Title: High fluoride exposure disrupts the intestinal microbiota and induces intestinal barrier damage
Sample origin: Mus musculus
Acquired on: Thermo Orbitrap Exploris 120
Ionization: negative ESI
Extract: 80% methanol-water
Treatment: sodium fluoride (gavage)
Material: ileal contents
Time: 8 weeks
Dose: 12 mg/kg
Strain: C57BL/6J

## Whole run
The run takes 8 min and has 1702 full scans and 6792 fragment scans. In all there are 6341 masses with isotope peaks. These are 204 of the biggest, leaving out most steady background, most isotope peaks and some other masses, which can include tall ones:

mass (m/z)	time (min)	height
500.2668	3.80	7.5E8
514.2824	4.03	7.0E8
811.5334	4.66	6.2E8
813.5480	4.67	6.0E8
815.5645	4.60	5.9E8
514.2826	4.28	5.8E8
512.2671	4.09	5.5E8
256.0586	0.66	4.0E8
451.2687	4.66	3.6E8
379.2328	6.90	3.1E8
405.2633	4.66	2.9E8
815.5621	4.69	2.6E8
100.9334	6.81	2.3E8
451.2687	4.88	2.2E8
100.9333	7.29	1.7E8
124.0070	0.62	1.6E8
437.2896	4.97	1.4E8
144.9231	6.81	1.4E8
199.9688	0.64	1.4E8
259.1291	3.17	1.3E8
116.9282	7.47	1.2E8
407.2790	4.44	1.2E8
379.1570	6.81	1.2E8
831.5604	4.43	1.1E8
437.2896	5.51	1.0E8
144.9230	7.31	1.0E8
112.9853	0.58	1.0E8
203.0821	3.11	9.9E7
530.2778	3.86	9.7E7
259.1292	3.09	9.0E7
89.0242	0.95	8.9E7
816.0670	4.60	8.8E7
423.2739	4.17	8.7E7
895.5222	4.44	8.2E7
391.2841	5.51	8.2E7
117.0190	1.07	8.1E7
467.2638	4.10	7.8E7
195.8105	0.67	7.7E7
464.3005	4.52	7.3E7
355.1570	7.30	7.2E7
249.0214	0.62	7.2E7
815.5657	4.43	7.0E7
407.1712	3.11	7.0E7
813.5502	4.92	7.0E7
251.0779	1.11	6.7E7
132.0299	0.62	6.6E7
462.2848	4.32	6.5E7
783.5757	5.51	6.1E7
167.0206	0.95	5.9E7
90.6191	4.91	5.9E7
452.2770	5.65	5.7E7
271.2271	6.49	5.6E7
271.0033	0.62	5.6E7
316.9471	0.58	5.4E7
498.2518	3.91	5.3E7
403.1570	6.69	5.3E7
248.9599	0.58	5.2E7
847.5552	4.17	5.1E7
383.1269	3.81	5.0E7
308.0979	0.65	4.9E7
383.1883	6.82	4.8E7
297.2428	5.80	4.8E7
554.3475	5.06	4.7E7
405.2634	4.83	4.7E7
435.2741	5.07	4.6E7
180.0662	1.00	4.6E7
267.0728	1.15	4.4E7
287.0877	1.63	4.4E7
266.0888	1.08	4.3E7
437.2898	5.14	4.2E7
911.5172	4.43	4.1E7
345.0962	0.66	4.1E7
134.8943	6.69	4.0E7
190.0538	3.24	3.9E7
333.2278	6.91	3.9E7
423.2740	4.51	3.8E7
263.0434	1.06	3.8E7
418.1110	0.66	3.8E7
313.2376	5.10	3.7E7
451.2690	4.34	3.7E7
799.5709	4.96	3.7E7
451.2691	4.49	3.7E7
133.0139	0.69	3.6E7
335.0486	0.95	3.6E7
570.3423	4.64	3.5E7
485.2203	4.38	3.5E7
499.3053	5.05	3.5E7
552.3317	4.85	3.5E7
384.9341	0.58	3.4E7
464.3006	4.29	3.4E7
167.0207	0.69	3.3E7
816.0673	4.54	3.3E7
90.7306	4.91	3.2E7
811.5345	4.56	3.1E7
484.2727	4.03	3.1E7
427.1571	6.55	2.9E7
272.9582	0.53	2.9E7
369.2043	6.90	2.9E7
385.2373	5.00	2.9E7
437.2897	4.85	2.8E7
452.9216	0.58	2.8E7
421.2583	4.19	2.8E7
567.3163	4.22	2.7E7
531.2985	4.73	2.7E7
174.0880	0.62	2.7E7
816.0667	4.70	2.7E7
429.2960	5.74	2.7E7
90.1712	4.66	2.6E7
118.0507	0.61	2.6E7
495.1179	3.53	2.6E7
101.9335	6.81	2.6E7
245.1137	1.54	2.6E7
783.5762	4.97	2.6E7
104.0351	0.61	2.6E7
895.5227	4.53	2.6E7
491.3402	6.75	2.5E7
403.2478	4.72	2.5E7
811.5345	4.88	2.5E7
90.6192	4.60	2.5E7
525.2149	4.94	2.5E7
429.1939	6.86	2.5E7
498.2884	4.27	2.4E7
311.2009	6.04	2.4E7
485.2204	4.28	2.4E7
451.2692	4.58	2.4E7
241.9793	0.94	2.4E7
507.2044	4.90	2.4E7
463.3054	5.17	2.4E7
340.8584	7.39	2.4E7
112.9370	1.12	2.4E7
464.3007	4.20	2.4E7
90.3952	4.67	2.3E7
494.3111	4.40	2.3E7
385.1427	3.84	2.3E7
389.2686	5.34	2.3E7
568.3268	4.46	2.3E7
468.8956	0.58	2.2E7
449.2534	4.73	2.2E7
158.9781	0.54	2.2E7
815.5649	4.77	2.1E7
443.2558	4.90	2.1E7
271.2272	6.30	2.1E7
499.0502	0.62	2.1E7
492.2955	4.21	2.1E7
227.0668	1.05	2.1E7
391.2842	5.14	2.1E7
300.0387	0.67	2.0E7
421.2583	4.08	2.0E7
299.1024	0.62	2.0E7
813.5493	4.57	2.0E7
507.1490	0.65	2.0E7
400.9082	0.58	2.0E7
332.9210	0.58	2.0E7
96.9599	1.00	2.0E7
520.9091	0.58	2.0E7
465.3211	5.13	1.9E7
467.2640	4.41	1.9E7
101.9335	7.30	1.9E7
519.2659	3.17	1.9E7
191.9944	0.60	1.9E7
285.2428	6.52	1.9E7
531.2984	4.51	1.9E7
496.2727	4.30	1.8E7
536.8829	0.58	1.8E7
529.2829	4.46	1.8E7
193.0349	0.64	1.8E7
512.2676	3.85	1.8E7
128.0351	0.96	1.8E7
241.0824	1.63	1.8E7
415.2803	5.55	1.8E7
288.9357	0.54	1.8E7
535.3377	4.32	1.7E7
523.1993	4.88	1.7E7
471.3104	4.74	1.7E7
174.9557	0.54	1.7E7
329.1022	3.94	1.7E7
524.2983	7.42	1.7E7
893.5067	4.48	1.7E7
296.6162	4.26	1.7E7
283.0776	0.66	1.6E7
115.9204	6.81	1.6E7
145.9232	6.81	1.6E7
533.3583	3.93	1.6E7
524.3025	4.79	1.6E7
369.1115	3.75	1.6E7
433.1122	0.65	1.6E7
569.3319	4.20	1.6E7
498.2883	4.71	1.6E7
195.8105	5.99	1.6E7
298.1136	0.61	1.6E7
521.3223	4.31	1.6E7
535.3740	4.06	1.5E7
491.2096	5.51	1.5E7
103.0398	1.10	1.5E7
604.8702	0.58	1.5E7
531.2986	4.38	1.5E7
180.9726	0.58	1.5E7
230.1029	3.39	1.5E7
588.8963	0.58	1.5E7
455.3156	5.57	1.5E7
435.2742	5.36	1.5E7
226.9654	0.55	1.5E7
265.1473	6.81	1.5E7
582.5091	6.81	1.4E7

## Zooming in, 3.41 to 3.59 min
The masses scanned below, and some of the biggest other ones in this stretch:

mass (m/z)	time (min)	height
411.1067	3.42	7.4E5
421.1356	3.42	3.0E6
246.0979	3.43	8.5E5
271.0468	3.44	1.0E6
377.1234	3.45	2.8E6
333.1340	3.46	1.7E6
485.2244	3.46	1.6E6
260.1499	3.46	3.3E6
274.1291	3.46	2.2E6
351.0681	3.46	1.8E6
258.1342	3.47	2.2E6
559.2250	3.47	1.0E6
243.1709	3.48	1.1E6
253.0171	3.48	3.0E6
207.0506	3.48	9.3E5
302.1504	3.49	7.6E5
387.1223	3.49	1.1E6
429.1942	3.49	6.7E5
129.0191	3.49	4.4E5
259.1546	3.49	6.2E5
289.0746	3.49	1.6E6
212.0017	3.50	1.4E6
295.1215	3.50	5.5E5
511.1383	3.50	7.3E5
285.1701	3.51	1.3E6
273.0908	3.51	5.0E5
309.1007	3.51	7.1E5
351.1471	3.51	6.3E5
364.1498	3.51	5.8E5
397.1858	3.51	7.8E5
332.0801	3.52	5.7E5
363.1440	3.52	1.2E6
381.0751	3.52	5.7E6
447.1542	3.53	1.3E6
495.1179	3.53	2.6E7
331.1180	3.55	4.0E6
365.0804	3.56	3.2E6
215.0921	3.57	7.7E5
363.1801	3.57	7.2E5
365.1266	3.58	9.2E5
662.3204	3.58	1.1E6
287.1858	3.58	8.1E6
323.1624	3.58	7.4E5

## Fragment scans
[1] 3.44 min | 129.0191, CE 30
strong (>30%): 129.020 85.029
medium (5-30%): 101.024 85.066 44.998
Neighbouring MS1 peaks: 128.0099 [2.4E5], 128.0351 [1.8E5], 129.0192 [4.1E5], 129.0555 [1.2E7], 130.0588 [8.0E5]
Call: Likely formula C5H6O4 ([M-H]-, ion C5H5O4-). Confidence 0.86. The spectrum may be mixed.
Fragment ions:
m/z 129.020 precursor
m/z 101.024 C4H5O3- (loss of CO)
m/z 85.029 C4H5O2- (loss of CO2)
m/z 44.998 CHO2- (loss of C4H4O2)

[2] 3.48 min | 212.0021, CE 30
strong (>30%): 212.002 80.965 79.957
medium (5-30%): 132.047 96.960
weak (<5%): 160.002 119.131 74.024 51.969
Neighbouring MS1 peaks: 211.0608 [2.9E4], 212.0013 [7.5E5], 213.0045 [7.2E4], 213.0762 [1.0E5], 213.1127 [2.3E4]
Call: [M-H]- of C8H7NO4S; best candidate, uncertain: Indoxyl sulfate, O=S(=O)(O)Oc1c[nH]c2ccccc12. Confidence 0.64. Class: Organic sulfuric acids and derivatives.
Ranked candidates for C8H7NO4S [M-H]-:
Indoxyl sulfate, O=S(=O)(O)Oc1c[nH]c2ccccc12, p=0.64
O=S(=O)(O)Oc1ccc2[nH]ccc2c1 (in silico), p=0.03
other, p=0.33
Fragment ions:
m/z 212.002 precursor
m/z 96.960 HO4S- (loss of C8H5N)
m/z 80.965 HO3S- (loss of C8H5NO)

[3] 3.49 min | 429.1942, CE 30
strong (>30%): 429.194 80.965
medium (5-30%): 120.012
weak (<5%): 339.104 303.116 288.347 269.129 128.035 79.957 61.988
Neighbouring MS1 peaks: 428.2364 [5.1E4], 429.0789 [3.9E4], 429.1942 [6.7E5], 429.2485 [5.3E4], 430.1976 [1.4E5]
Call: Tentative composition C21H33O7S-. Confidence 0.51.
Fragment ions:
m/z 429.194 precursor
m/z 80.965 HO3S-

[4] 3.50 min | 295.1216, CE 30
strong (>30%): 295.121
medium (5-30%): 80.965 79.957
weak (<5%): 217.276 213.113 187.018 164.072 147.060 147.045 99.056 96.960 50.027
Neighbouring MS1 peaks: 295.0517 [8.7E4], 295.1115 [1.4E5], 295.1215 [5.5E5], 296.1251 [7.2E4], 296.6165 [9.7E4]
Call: The ion is C12H23O6S-. This scan alone may not settle the call. Confidence 0.97.
Fragment ions:
m/z 295.121 precursor
m/z 213.113 C11H17O4-
m/z 147.045 C9H7O2-
m/z 96.960 HO4S- (loss of C12H22O2)
m/z 80.965 HO3S-

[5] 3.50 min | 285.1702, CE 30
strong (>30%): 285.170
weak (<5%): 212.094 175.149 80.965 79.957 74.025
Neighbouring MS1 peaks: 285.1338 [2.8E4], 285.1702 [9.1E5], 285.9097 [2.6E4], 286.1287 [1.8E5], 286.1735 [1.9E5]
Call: The ion is C15H25O5-. This scan alone may not settle the call.

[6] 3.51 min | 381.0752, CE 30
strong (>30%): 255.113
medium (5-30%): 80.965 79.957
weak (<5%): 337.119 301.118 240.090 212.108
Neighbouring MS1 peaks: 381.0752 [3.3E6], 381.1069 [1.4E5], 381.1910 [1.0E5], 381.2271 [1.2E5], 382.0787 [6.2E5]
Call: Level 4: C16H18N2O7S | [M-H]-.
Fragment ions:
m/z 255.113 C15H15N2O2- (loss of CH2O5S)
m/z 212.108 C14H14NO- (loss of C2H3NO6S)
m/z 80.965 HO3S-

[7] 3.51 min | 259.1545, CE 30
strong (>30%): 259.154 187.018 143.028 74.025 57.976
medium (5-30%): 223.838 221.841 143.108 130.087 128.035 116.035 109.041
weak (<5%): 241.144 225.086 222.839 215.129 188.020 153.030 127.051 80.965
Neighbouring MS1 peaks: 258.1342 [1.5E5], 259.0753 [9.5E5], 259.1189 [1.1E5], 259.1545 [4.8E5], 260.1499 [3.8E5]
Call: Tentative composition C13H23O5-. Some main peaks are unassigned, so the spectrum may be mixed. The spectrum may be mixed.

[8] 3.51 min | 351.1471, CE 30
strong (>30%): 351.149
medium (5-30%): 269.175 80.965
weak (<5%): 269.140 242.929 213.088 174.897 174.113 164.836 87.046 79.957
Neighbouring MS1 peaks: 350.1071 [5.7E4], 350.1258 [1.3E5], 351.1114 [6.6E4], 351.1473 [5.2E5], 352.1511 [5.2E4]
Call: Tentative composition C15H25O9-. What was isolated is the M+2 isotope of that ion.

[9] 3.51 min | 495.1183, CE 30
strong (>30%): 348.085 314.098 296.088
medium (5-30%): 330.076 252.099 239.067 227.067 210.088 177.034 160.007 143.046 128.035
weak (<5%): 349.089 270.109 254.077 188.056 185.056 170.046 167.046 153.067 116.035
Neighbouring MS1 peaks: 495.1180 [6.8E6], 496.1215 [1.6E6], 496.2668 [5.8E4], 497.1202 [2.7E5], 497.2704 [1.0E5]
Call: Candidate ion formulas, none certain: C20H23N4O9S- 0.51. The first would be C20H24N4O9S as [M-H]-. Under C20H23N4O9S-: assigned product ions: 330.076 C12H16N3O6S-, 314.098 C12H16N3O7-, 296.088 C12H14N3O6-, 252.099 C11H14N3O4-, 239.067 C10H11N2O5-, 227.067 C9H11N2O5-, 210.088 C9H12N3O3-, 188.056 C7H10NO5-, 170.046 C7H8NO4-, 160.007 C5H6NO3S-, 143.046 C5H7N2O3-, 128.035 C5H6NO3-.

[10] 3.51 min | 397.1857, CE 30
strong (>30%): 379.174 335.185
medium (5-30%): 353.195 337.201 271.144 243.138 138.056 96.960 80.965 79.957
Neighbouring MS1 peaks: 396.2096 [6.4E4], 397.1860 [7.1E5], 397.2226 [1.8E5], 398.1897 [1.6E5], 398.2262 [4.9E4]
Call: Mass differences fit H2O to 379.174, CO2 to 353.195.

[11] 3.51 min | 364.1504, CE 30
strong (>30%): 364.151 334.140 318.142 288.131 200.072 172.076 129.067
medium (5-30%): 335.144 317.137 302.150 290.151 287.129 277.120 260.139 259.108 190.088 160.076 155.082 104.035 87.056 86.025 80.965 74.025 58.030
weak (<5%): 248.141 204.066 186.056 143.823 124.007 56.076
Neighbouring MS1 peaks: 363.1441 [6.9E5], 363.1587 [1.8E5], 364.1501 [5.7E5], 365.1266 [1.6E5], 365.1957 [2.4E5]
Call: Tentative composition C17H22N3O6-. Confidence 0.63.
Fragment ions:
m/z 364.151 precursor
m/z 334.140 C16H20N3O5- (loss of CH2O)
m/z 302.150 C16H20N3O3- (loss of CH2O3)
m/z 259.108 C14H15N2O3- (loss of C3H7NO3)
m/z 204.066 C11H10NO3- (loss of C6H12N2O3)
m/z 200.072 C12H10NO2- (loss of C5H12N2O4)
m/z 190.088 C11H12NO2- (loss of C6H10N2O4)
m/z 186.056 C11H8NO2- (loss of C6H14N2O4)
m/z 172.076 C11H10NO- (loss of C6H12N2O5)
m/z 160.076 C10H10NO-
m/z 155.082 C7H11N2O2-
m/z 129.067 C5H9N2O2-
m/z 104.035 C3H6NO3-
m/z 87.056 C3H7N2O-
m/z 86.025 C3H4NO2-
m/z 74.025 C2H4NO2-
m/z 58.030 C2H4NO-

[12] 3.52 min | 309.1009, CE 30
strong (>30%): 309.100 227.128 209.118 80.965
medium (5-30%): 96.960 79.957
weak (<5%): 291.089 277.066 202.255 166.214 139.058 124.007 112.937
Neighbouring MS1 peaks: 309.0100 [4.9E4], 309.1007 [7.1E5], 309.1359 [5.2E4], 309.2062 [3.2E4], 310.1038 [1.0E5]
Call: The ion is C12H21O7S-. Confidence 1.00.
Fragment ions:
m/z 309.100 precursor
m/z 227.128 C12H19O4- (loss of H2O3S)
m/z 209.118 C12H17O3-
m/z 139.058 C8H11S- (loss of C4H10O7)
m/z 96.960 HO4S-
m/z 80.965 HO3S-

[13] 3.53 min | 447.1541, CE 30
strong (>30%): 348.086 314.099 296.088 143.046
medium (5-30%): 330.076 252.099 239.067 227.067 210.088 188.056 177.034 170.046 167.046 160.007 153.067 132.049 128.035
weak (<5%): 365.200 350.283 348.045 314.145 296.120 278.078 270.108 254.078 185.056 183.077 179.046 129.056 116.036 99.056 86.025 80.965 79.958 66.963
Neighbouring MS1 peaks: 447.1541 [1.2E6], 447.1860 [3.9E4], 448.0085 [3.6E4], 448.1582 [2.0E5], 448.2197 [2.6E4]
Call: Tentative composition C17H27N4O8S-. Confidence 0.56.
Fragment ions:
m/z 348.086 C12H18N3O7S- (loss of C5H9NO)
m/z 330.076 C12H16N3O6S- (loss of C5H11NO2)
m/z 314.099 C12H16N3O7- (loss of C5H11NOS)
m/z 296.088 C12H14N3O6- (loss of C5H13NO2S)
m/z 254.078 C10H12N3O5- (loss of C7H15NO3S)
m/z 252.099 C11H14N3O4- (loss of C6H13NO4S)
m/z 239.067 C10H11N2O5-
m/z 227.067 C9H11N2O5-
m/z 210.088 C9H12N3O3-
m/z 188.056 C7H10NO5-
m/z 170.046 C7H8NO4-
m/z 167.046 C7H7N2O3-
m/z 160.007 C5H6NO3S-
m/z 153.067 C7H9N2O2-
m/z 143.046 C5H7N2O3-
m/z 132.049 C5H10NOS-
m/z 128.035 C5H6NO3-
m/z 80.965 HO3S-

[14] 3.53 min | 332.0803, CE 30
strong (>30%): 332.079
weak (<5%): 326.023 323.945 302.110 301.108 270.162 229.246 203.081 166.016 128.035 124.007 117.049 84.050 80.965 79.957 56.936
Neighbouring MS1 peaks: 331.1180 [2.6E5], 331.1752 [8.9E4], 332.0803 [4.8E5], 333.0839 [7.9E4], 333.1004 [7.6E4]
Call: The ion is C13H18NO7S-. This scan alone may not settle the call.

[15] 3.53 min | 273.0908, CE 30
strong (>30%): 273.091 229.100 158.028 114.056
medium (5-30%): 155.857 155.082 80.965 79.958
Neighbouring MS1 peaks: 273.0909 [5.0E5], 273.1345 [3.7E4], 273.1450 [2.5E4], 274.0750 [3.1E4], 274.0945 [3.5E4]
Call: Tentative composition C11H17N2O4S-. Confidence 0.51.
Fragment ions:
m/z 273.091 precursor
m/z 158.028 C6H8NO2S- (loss of C5H9NO2)
m/z 155.082 C7H11N2O2- (loss of C4H6O2S)
m/z 114.056 C5H8NO2- (loss of C6H9NO2S)
m/z 80.965 HO3S- (loss of C11H16N2O)

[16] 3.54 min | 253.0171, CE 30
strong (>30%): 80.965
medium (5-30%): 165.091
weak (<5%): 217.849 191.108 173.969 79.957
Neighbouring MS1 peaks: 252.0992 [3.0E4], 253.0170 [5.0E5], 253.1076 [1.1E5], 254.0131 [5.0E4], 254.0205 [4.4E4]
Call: [M-H]- of C11H10O5S; best candidate, uncertain: menadione sulfonic acid, CC1(S(=O)(=O)O)CC(=O)c2ccccc2C1=O. Confidence 0.69. Class: Naphthalenes.
Ranked candidates for C11H10O5S [M-H]-:
menadione sulfonic acid, CC1(S(=O)(=O)O)CC(=O)c2ccccc2C1=O, p=0.69
other, p=0.31
Fragment ions:
m/z 80.965 HO3S- (loss of C11H8O2)

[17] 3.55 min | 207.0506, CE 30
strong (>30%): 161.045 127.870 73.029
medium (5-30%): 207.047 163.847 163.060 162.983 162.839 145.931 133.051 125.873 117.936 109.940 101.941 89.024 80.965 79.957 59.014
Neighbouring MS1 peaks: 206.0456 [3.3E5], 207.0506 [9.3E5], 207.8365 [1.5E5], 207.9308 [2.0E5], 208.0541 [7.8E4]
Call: The ion is C7H11O7-. Some main peaks are unassigned, so the spectrum may be mixed.

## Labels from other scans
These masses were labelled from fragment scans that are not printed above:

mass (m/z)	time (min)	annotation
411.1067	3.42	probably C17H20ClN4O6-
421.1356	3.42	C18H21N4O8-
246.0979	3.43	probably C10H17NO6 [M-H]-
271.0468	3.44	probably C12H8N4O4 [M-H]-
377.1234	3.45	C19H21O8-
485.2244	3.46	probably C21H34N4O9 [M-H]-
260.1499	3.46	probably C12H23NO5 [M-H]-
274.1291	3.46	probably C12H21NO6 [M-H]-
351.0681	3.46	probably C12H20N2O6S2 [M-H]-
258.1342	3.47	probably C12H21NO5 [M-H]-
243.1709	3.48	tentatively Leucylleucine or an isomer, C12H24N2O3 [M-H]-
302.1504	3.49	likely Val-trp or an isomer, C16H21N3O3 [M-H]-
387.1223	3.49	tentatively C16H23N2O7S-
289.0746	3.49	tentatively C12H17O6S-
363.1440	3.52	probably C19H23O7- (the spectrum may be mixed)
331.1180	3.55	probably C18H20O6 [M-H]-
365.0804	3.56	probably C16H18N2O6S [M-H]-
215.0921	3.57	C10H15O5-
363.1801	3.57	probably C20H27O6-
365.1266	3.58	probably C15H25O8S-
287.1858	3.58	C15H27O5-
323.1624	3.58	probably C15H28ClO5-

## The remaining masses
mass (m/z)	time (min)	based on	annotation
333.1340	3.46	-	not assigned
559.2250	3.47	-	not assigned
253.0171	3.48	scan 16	tentatively menadione sulfonic acid, C11H10O5S [M-H]-
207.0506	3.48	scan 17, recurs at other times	probably C7H11O7- (the spectrum may be mixed) (perhaps background, or a peak's tail)
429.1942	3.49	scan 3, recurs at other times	tentatively C21H33O7S- (perhaps background, or a peak's tail)
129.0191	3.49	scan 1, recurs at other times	probably C5H6O4 [M-H]- (the spectrum may be mixed) (perhaps background, or a peak's tail)
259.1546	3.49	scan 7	tentatively C13H23O5- (the spectrum may be mixed)
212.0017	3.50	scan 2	tentatively Indoxyl sulfate, C8H7NO4S [M-H]-
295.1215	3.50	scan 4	probably C12H23O6S-
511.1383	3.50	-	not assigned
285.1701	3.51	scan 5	probably C15H25O5-
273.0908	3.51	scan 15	tentatively C11H17N2O4S-
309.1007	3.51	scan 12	C12H21O7S-
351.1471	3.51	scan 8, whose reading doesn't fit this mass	not assigned
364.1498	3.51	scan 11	tentatively C17H22N3O6-
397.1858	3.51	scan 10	not assigned
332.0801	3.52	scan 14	probably C13H18NO7S-
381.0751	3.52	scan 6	probably C16H18N2O7S [M-H]-
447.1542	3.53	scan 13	tentatively C17H27N4O8S-
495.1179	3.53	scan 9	not assigned
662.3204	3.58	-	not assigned